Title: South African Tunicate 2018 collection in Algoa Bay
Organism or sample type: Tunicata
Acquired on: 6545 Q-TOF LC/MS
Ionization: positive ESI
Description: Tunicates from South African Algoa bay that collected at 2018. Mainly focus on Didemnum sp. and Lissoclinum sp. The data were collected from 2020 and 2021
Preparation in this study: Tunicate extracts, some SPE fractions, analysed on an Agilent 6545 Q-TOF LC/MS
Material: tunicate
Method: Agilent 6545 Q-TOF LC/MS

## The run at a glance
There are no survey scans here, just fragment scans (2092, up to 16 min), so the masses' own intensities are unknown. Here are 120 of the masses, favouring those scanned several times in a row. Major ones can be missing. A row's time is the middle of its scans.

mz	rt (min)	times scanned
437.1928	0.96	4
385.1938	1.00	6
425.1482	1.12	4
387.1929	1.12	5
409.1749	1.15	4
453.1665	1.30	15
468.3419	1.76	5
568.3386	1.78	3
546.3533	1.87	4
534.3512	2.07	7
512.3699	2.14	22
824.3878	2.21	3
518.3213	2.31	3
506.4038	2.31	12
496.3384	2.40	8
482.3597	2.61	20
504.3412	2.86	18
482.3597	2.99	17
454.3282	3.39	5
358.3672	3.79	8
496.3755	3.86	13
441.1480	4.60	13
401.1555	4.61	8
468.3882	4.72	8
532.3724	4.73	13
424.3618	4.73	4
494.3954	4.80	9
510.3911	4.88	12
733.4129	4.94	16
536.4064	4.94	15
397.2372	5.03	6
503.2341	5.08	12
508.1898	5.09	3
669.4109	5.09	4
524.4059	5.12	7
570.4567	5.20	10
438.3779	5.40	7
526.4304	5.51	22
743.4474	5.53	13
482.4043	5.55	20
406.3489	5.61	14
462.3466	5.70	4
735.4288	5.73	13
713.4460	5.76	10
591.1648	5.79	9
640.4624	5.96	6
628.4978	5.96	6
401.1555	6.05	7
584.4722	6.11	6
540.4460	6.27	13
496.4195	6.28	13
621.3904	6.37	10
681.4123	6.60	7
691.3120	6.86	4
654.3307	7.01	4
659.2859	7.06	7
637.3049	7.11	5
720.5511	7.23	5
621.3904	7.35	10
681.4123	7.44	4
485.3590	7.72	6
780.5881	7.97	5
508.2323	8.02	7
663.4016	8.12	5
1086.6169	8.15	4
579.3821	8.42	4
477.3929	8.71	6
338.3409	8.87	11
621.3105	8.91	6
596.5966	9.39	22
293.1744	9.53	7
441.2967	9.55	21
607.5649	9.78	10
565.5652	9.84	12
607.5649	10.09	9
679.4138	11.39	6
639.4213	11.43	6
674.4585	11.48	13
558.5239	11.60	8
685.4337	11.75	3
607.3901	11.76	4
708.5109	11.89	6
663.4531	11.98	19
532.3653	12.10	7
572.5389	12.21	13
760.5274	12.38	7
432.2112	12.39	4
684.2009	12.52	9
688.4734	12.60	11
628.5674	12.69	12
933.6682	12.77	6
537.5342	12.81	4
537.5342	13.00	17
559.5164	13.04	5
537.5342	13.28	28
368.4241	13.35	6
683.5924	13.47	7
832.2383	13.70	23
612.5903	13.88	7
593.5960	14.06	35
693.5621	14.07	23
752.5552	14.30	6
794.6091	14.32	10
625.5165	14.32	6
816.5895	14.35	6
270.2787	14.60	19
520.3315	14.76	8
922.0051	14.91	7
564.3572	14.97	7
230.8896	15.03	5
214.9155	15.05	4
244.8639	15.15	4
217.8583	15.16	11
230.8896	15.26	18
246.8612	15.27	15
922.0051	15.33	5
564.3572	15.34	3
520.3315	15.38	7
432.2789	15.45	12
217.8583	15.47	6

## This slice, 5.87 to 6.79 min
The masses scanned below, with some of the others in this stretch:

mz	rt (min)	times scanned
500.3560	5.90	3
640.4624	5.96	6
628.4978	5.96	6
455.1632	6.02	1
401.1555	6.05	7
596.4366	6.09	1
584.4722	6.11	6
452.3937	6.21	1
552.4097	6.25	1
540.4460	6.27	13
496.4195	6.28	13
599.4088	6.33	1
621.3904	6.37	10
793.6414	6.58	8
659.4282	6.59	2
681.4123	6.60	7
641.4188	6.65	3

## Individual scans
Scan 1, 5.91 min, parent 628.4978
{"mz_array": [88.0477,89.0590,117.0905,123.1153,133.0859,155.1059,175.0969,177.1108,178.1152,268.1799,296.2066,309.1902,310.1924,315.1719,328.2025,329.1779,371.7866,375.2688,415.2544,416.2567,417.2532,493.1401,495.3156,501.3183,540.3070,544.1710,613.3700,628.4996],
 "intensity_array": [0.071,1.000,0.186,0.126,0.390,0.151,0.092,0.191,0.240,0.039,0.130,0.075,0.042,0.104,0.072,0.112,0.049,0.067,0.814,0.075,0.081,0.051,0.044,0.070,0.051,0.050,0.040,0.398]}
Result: C32H70NO10+; most likely C32H66O10 as [M+NH4]+. No structure assigned. (p = 0.75).
Candidates for C32H66O10 [M+NH4]+, with the chance of each: CCCCCCCCCCCCCCOCCOCCOCCOCCOCCOCCOCCOCCOCCO, p=37%; something else, p=63%
Fragment ions: 89.0590 C4H9O2+; 117.0905 C6H13O2+; 133.0859 C6H13O3+; 155.1059 C9H15O2+; 175.0969 C8H15O4+; 296.2066 C13H30NO6+; 309.1902 C14H29O7+; 415.2544 C18H39O10+; 628.4996 C32H70NO10+ (precursor)

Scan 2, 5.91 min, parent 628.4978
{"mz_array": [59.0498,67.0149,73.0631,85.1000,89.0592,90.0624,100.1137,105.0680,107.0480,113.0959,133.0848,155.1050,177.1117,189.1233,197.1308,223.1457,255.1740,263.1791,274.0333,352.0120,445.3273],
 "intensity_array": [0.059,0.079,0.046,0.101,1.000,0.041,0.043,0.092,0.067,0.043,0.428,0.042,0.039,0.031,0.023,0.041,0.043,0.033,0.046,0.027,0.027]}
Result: C32H70NO10+; most likely C32H66O10 as [M+NH4]+. No structure assigned. A better scan would help confirm this. (p = 0.84).
Candidates for C32H66O10 [M+NH4]+, with the chance of each: CCCCCCCCCCCCCCOCCOCCOCCOCCOCCOCCOCCOCCOCCO, p=31%; CCCCCCCCCCCCOCC(CC)OCCOCCOCCOCCOCCOCCOCCOCCO, p=5%; CCCCCCCCCCCCOCCCCOCCOCCOCCOCCOCCOCCOCCOCCO, p=4%; CCCCCCCCOCCOCCOCCOCCOCCOCCOCCOCCOCCOCCCCCC, p=3%; CCCCCCCOCCOCCOCCOCCOCCOCCOCCOCCOCCOCCCCCCC, p=3%; something else, p=54%
Fragment ions: 59.0498 C3H7O+; 89.0592 C4H9O2+; 113.0959 C7H13O+; 255.1740 C18H23O+

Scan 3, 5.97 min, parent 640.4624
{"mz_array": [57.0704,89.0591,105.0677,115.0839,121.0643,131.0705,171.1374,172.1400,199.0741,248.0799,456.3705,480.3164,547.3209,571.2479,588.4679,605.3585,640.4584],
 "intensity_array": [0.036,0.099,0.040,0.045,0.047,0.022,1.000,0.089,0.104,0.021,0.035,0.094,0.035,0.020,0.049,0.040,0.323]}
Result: C32H66NO11+; most likely C32H62O11 as [M+NH4]+. No structure assigned. A better scan would help confirm this. (p = 0.82).
Candidates for C32H62O11 [M+NH4]+, with the chance of each: CCCCC(CC)C(=O)OCCOCCOCCOCCOCCOCCOCCOCCOC(=O)C(CC)CCCC, p=43%; CCCCCCCC(=O)OCCOCCOCCOCCOCCOCCOCCOCCOC(=O)C(CC)CCCC, p=5%; something else, p=52%
Fragment ions: 89.0591 C4H9O2+; 121.0643 C8H9O+; 171.1374 C10H19O2+; 480.3164 C23H46NO9+; 640.4584 C32H66NO11+ (precursor)

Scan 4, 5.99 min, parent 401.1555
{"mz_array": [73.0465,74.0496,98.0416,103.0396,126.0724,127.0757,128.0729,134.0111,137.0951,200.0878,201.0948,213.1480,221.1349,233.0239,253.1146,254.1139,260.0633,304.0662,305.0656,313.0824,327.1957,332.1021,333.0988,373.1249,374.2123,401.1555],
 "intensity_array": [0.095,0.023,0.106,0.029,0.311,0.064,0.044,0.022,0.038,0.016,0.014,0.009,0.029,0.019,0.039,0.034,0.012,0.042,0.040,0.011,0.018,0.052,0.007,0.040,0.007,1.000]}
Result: Losses from the precursor: C2H4 to 373.1249. Fragments with one fitting formula: 103.0396 C4H7O3+. Formula: undetermined. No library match.

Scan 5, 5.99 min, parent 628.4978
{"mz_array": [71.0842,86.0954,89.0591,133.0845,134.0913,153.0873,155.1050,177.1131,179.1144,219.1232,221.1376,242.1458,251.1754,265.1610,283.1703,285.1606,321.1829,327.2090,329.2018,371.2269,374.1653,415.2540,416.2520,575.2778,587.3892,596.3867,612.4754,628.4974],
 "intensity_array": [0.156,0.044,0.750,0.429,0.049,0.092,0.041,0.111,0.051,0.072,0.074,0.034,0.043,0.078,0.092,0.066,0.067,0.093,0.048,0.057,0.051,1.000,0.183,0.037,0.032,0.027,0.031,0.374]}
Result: Best ion formula, uncertain: C32H70NO10+. (p = 0.58).
Candidates for C32H66O10 [M+NH4]+, with the chance of each: CCCCCCCCCCCCCCOCCOCCOCCOCCOCCOCCOCCOCCOCCO, p=29%; something else, p=71%
Fragment ions: 89.0591 C4H9O2+; 219.1232 C10H19O5+; 221.1376 C10H21O5+; 283.1703 C19H23O2+; 371.2269 C16H35O9+; 415.2540 C18H39O10+; 628.4974 C32H70NO10+ (precursor)

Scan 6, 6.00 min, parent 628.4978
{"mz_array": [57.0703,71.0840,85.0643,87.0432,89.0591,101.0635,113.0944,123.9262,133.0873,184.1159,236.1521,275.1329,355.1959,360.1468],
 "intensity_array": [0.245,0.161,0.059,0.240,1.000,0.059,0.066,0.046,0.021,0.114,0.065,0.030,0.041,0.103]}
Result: C32H70NO10+; most likely C32H66O10 as [M+NH4]+. No structure assigned. A better scan would help confirm this. (p = 0.77).
Fragment ions: 57.0703 C4H9+; 85.0643 C5H9O+; 87.0432 C4H7O2+; 89.0591 C4H9O2+

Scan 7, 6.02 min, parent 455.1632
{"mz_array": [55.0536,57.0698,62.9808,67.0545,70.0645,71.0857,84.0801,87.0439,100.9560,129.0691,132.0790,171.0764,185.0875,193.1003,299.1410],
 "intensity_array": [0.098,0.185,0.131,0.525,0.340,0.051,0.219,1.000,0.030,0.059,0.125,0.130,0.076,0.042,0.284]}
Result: Tentative formulas, best first: C24H27N2O5S+, score 0.63. The first would be C24H26N2O5S as [M+H]+. Under C24H27N2O5S+: fragment formulas: 171.0764 C7H11N2O3+, 129.0691 C10H9+, 87.0439 C4H7O2+, 84.0801 C5H10N+, 71.0857 C5H11+, 70.0645 C4H8N+, 67.0545 C5H7+, 57.0698 C4H9+, 55.0536 C4H7+. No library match.

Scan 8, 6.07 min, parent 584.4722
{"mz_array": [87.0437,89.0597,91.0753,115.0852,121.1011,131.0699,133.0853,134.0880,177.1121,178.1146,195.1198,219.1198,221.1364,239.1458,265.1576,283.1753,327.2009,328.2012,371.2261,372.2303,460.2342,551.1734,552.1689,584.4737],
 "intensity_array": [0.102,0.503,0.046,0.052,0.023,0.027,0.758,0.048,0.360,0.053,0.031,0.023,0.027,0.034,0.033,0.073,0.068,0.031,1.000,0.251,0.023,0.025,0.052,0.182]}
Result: C30H66NO9+; most likely C30H62O9 as [M+NH4]+. No structure assigned. (p = 0.78).
Candidates for C30H62O9 [M+NH4]+, with the chance of each: CCCCCCCCCCCCCCOCCOCCOCCOCCOCCOCCOCCOCCO, p=43%; CCCCCCCCCCCCC(C)OCCOCCOCCOCCOCCOCCOCCOCCO (in silico), p=5%; something else, p=52%
Fragment ions: 87.0437 C4H7O2+; 89.0597 C4H9O2+; 91.0753 C4H11O2+; 133.0853 C6H13O3+; 177.1121 C8H17O4+; 283.1753 C12H27O7+; 327.2009 C14H31O8+; 371.2261 C16H35O9+; 584.4737 C30H66NO9+ (precursor)

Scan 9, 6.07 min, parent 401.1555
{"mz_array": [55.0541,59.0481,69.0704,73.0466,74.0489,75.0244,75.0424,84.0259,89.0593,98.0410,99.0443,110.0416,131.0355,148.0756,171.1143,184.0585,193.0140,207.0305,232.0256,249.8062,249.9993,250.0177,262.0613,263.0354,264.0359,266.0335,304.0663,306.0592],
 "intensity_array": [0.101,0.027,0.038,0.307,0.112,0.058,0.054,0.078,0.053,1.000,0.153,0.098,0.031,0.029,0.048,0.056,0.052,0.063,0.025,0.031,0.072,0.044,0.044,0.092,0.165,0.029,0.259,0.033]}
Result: Fragments with one fitting formula: 89.0593 C4H9O2+, 55.0541 C4H7+. Formula: undetermined. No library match.

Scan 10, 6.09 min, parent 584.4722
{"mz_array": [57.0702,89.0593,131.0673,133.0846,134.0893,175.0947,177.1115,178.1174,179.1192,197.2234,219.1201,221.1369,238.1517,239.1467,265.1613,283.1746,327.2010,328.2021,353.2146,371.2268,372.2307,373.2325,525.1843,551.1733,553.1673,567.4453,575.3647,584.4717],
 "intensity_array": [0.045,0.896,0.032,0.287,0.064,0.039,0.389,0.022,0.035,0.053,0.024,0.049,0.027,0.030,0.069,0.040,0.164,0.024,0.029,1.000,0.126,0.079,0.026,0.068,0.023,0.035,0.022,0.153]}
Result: C30H66NO9+; most likely C30H62O9 as [M+NH4]+. No structure assigned. (p = 0.78).
Candidates for C30H62O9 [M+NH4]+, with the chance of each: CCCCCCCCCCCCCCOCCOCCOCCOCCOCCOCCOCCOCCO, p=43%; CCCCCCCCCCCCC(C)OCCOCCOCCOCCOCCOCCOCCOCCO (in silico), p=5%; something else, p=52%
Fragment ions: 57.0702 C4H9+; 89.0593 C4H9O2+; 177.1115 C8H17O4+; 221.1369 C10H21O5+; 327.2010 C14H31O8+; 371.2268 C16H35O9+; 584.4717 C30H66NO9+ (precursor)

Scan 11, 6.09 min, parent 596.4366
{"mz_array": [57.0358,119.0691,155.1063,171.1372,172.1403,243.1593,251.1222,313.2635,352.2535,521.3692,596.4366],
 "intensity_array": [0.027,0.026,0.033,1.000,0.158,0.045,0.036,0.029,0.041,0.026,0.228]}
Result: Best ion formula, uncertain: C30H62NO10+. (p = 0.58).
Candidates for C30H58O10 [M+NH4]+, with the chance of each: CCCCCCCC(=O)OCCOCCOCCOCCOCCOCCOCCOC(=O)C(CC)CCCC, p=14%; CCCCCCCC(=O)OCCOCCOCCOCCOCCOCCOCCOC(=O)CCCCCCC, p=4%; something else, p=82%
Fragment ions: 171.1372 C10H19O2+; 243.1593 C13H23O4+; 596.4366 C30H62NO10+ (precursor)

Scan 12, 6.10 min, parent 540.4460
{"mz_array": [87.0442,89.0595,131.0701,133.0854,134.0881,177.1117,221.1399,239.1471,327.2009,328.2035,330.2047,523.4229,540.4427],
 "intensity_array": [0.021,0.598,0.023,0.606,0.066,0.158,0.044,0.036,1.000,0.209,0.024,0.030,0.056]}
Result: [M+NH4]+ of C28H58O8; a weak lead is CCCCCCCCCCCCCCOCCOCCOCCOCCOCCOCCOCCO or something close to it. (p = 0.59).
Fragment ions: 327.2009 C14H31O8+; 540.4427 C28H62NO8+ (precursor)

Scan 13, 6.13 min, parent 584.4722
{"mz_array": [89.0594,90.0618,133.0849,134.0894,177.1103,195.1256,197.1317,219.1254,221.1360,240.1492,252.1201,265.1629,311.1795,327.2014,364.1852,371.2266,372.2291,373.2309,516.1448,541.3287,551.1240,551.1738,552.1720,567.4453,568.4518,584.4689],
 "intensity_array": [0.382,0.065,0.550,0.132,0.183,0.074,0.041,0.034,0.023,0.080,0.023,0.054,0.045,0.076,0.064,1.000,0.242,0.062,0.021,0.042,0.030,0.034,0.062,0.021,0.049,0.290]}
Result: [M+NH4]+ of C30H62O9; a weak lead is CCCCCCCCCCCCCCOCCOCCOCCOCCOCCOCCOCCOCCO or something close to it. A better scan would help confirm this. (p = 0.55).
Fragment ions: 89.0594 C4H9O2+; 133.0849 C6H13O3+; 197.1317 C15H17+; 265.1629 C12H25O6+; 327.2014 C14H31O8+; 371.2266 C16H35O9+; 584.4689 C30H66NO9+ (precursor)

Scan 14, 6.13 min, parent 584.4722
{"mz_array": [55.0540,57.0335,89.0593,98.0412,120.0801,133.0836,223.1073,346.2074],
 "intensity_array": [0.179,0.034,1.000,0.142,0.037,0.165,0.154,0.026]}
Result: [M+NH4]+ of C30H62O9; a weak lead is CCCCCCCCCCCCCCOCCOCCOCCOCCOCCOCCOCCOCCO or something close to it. (p = 0.50).
Candidates for C30H62O9 [M+NH4]+, with the chance of each: CCCCCCCCCCCCCCOCCOCCOCCOCCOCCOCCOCCOCCO, p=42%; CCCCCCCCOCCOCCOCCOCCOCCOCCOCCOCCOCCCCCC, p=5%; CCCCCCCOCCOCCOCCOCCOCCOCCOCCOCCOCCCCCCC, p=5%; something else, p=48%
Fragment ions: 55.0540 C4H7+; 89.0593 C4H9O2+

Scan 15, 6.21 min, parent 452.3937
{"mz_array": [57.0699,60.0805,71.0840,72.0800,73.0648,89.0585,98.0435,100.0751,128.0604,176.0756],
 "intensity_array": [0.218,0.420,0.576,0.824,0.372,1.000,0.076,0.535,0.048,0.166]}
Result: Best ion formula, uncertain: C24H54NO6+. A better scan would help confirm this. (p = 0.78).
Fragment ions: 57.0699 C4H9+; 73.0648 C4H9O+

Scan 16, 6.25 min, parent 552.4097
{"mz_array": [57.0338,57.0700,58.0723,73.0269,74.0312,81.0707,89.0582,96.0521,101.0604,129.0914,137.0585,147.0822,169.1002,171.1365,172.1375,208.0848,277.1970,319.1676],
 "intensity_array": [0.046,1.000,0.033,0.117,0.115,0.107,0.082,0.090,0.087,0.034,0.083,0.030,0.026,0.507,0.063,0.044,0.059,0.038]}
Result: [M+NH4]+ of C28H54O9; a weak lead is CCCCCCCC(=O)OCCOCCOCCOCCOCCOCCOC(=O)CCCCCCC or something close to it. A better scan would help confirm this. (p = 0.51).
Candidates for C28H54O9 [M+NH4]+, with the chance of each: CCCCCCCC(=O)OCCOCCOCCOCCOCCOCCOC(=O)CCCCCCC, p=38%; CCCCCCCCCC(=O)OCCOCCOCCOCCOCCOCCOC(=O)CCCCC, p=27%; CCCCCCCC(=O)OCCOCCOCCOCCOCCOCCOC(=O)C(CC)CCCC, p=5%; something else, p=30%
Fragment ions: 57.0338 C3H5O+; 57.0700 C4H9+; 81.0707 C6H9+; 101.0604 C5H9O2+

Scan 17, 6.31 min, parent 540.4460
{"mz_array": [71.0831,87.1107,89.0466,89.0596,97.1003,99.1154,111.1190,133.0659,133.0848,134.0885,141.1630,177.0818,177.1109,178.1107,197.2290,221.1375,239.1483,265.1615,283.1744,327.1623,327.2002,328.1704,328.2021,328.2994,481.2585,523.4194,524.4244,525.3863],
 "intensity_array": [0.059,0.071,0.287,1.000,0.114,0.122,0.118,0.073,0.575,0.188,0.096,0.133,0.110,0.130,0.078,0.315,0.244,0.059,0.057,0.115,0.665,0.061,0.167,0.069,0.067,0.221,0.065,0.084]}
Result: Best ion formula, uncertain: C28H62NO8+. (p = 0.75).
Fragment ions: 97.1003 C7H13+; 141.1630 C10H21+; 239.1483 C10H23O6+; 283.1744 C12H27O7+; 327.2002 C14H31O8+; 523.4194 C28H59O8+ loss of NH3

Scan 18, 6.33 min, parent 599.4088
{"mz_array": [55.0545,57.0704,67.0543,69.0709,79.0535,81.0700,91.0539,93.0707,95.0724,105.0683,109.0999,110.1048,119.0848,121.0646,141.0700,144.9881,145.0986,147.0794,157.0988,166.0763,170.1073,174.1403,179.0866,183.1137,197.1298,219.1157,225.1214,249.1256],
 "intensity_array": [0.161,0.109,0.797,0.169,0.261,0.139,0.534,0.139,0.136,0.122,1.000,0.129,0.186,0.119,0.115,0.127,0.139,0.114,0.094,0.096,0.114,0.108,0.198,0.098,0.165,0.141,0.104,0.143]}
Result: Best ion formula, uncertain: C33H60O7P+. Another ion of the same compound would help confirm this. (p = 0.63).
Fragment ions: 55.0545 C4H7+; 57.0704 C4H9+; 67.0543 C5H7+; 79.0535 C6H7+; 81.0700 C6H9+; 91.0539 C7H7+; 93.0707 C7H9+; 119.0848 C9H11+; 121.0646 C8H9O+; 141.0700 C11H9+; 147.0794 C10H11O+; 174.1403 C13H18+•; 183.1137 C7H20O3P+; 197.1298 C8H22O3P+; 219.1157 C17H15+; 249.1256 C11H22O4P+

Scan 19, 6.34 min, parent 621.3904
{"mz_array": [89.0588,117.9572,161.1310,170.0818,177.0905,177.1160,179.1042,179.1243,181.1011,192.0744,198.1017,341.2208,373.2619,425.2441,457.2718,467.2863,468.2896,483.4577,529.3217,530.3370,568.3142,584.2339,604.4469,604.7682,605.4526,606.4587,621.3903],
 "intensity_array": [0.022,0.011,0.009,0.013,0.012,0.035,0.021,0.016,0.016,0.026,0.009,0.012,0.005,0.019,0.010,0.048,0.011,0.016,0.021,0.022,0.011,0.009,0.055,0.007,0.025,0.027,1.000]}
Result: Best ion formula, uncertain: C33H59NaO7P+. Another ion of the same compound would help confirm this.

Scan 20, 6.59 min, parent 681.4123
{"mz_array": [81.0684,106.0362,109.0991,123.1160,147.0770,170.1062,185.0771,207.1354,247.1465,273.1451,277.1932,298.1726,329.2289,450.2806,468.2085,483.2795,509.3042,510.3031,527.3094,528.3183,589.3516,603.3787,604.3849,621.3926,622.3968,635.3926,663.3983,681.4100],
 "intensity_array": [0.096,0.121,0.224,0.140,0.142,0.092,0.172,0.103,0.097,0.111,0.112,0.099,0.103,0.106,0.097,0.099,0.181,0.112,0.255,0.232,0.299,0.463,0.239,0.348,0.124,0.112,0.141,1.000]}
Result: Likely Fucoxanthin, CC(=O)OC1CC(C)(C)C(=C=CC(C)=CC=CC(C)=CC=CC=C(C)C=CC=C(C)C(=O)CC23OC2(C)CC(O)CC3(C)C)C(C)(O)C1 (C42H58O6, [M+Na]+). A better scan would help confirm this. (p = 0.75).
Candidates for C42H58O6 [M+Na]+, with the chance of each: Fucoxanthin, CC(=O)OC1CC(C)(C)C(=C=CC(C)=CC=CC(C)=CC=CC=C(C)C=CC=C(C)C(=O)CC23OC2(C)CC(O)CC3(C)C)C(C)(O)C1, p=75%; CC(=O)OC1CC(C)(C)C2(C=CC(C)=CC=CC(C)=CC=CC=C(C)C=CC=C(C)C(=O)CC34OC3(C)CC(O)CC4(C)C)OC2(C)C1, p=3%; something else, p=22%
Fragment ions: 123.1160 C9H15+; 147.0770 C8H12NaO+; 207.1354 C11H20NaO2+; 273.1451 C15H22NaO3+; 298.1726 C23H22+•; 329.2289 C16H34NaO5+; 528.3183 C33H45NaO4+•; 603.3787 C40H52NaO3+ loss of C2H6O3; 604.3849 C40H53NaO3+•; 663.3983 C42H56NaO5+ loss of H2O; 681.4100 C42H58NaO6+ (precursor)

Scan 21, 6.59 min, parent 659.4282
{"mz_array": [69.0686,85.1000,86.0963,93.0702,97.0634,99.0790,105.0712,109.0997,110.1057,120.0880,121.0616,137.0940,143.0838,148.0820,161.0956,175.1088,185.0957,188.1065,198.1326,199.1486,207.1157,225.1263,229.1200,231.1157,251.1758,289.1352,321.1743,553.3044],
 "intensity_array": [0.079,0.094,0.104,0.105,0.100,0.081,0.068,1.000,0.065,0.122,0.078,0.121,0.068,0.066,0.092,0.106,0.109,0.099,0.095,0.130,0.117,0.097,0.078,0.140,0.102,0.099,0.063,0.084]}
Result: Appears at about the same time as scan 20, and the two masses fit one molecule, C42H58O6, as [M+Na]+ there and [M+H]+ here. From this scan alone: Fragments with one fitting formula: 93.0702 C7H9+, 86.0963 C5H12N+. Formula: undetermined. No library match.

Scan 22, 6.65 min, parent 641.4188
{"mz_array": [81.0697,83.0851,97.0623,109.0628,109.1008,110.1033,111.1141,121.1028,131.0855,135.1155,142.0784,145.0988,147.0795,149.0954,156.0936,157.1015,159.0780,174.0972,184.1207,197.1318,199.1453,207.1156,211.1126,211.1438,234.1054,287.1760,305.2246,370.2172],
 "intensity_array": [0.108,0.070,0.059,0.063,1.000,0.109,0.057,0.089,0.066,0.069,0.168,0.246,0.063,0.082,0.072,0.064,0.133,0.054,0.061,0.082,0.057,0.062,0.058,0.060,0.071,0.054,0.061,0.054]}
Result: [M+H-H2O]+ of C42H58O6; best candidate, uncertain: Fucoxanthin, CC(=O)OC1CC(C)(C)C(=C=CC(C)=CC=CC(C)=CC=CC=C(C)C=CC=C(C)C(=O)CC23OC2(C)CC(O)CC3(C)C)C(C)(O)C1. (p = 0.57).
Candidates for C42H58O6 [M+H-H2O]+, with the chance of each: Fucoxanthin, CC(=O)OC1CC(C)(C)C(=C=CC(C)=CC=CC(C)=CC=CC=C(C)C=CC=C(C)C(=O)CC23OC2(C)CC(O)CC3(C)C)C(C)(O)C1, p=57%; something else, p=43%
Fragment ions: 81.0697 C6H9+; 83.0851 C6H11+; 109.1008 C8H13+; 131.0855 C10H11+; 142.0784 C11H10+•; 147.0795 C10H11O+; 149.0954 C10H13O+; 157.1015 C12H13+; 197.1318 C15H17+; 207.1156 C16H15+; 211.1126 C15H15O+; 305.2246 C23H29+

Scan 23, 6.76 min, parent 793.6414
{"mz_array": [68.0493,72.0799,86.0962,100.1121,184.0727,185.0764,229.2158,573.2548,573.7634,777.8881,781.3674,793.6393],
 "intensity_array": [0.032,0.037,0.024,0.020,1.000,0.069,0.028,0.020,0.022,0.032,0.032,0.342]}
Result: C43H90N2O8P+; most likely C43H86NO8P as [M+NH4]+. No structure assigned. (p = 0.90).
Fragment ions: 184.0727 C5H15NO4P+; 793.6393 C43H90N2O8P+ (precursor)

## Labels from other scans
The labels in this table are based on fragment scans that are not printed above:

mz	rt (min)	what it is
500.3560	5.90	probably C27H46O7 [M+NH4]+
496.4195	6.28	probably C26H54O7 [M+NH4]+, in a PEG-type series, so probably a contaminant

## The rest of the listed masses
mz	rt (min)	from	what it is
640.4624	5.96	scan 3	probably C32H62O11 [M+NH4]+
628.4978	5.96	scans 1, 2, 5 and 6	probably C32H66O10 [M+NH4]+, in a PEG-type series, so probably a contaminant
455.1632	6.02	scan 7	unassigned
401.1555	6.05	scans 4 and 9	unassigned
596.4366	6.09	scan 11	tentatively C30H62NO10+
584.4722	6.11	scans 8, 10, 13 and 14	tentatively CCCCCCCCCCCCCCOCCOCCOCCOCCOCCOCCOCCOCCO or an isomer, C30H62O9 [M+NH4]+, usually a lab contaminant
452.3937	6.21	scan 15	tentatively C24H54NO6+, in a PEG-type series, so probably a contaminant
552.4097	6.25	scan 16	tentatively CCCCCCCC(=O)OCCOCCOCCOCCOCCOCCOC(=O)CCCCCCC or an isomer, C28H54O9 [M+NH4]+, usually a lab contaminant
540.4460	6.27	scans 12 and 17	tentatively CCCCCCCCCCCCCCOCCOCCOCCOCCOCCOCCOCCO or an isomer, C28H58O8 [M+NH4]+, usually a lab contaminant
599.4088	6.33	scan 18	tentatively C33H60O7P+
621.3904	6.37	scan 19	tentatively C33H59NaO7P+
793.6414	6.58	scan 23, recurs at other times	probably C43H86NO8P [M+NH4]+ (perhaps background, or a peak's tail)
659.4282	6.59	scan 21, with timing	probably [M+H]+ of the molecule that gives 681.4123 (likely Fucoxanthin)
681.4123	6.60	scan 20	likely Fucoxanthin, C42H58O6 [M+Na]+
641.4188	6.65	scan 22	tentatively Fucoxanthin, C42H58O6 [M+H-H2O]+

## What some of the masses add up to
- At 6.60 min, 2 masses probably come from one molecule, likely Fucoxanthin (C42H58O6): 681.4123 [M+Na]+ and 659.4282 [M+H]+.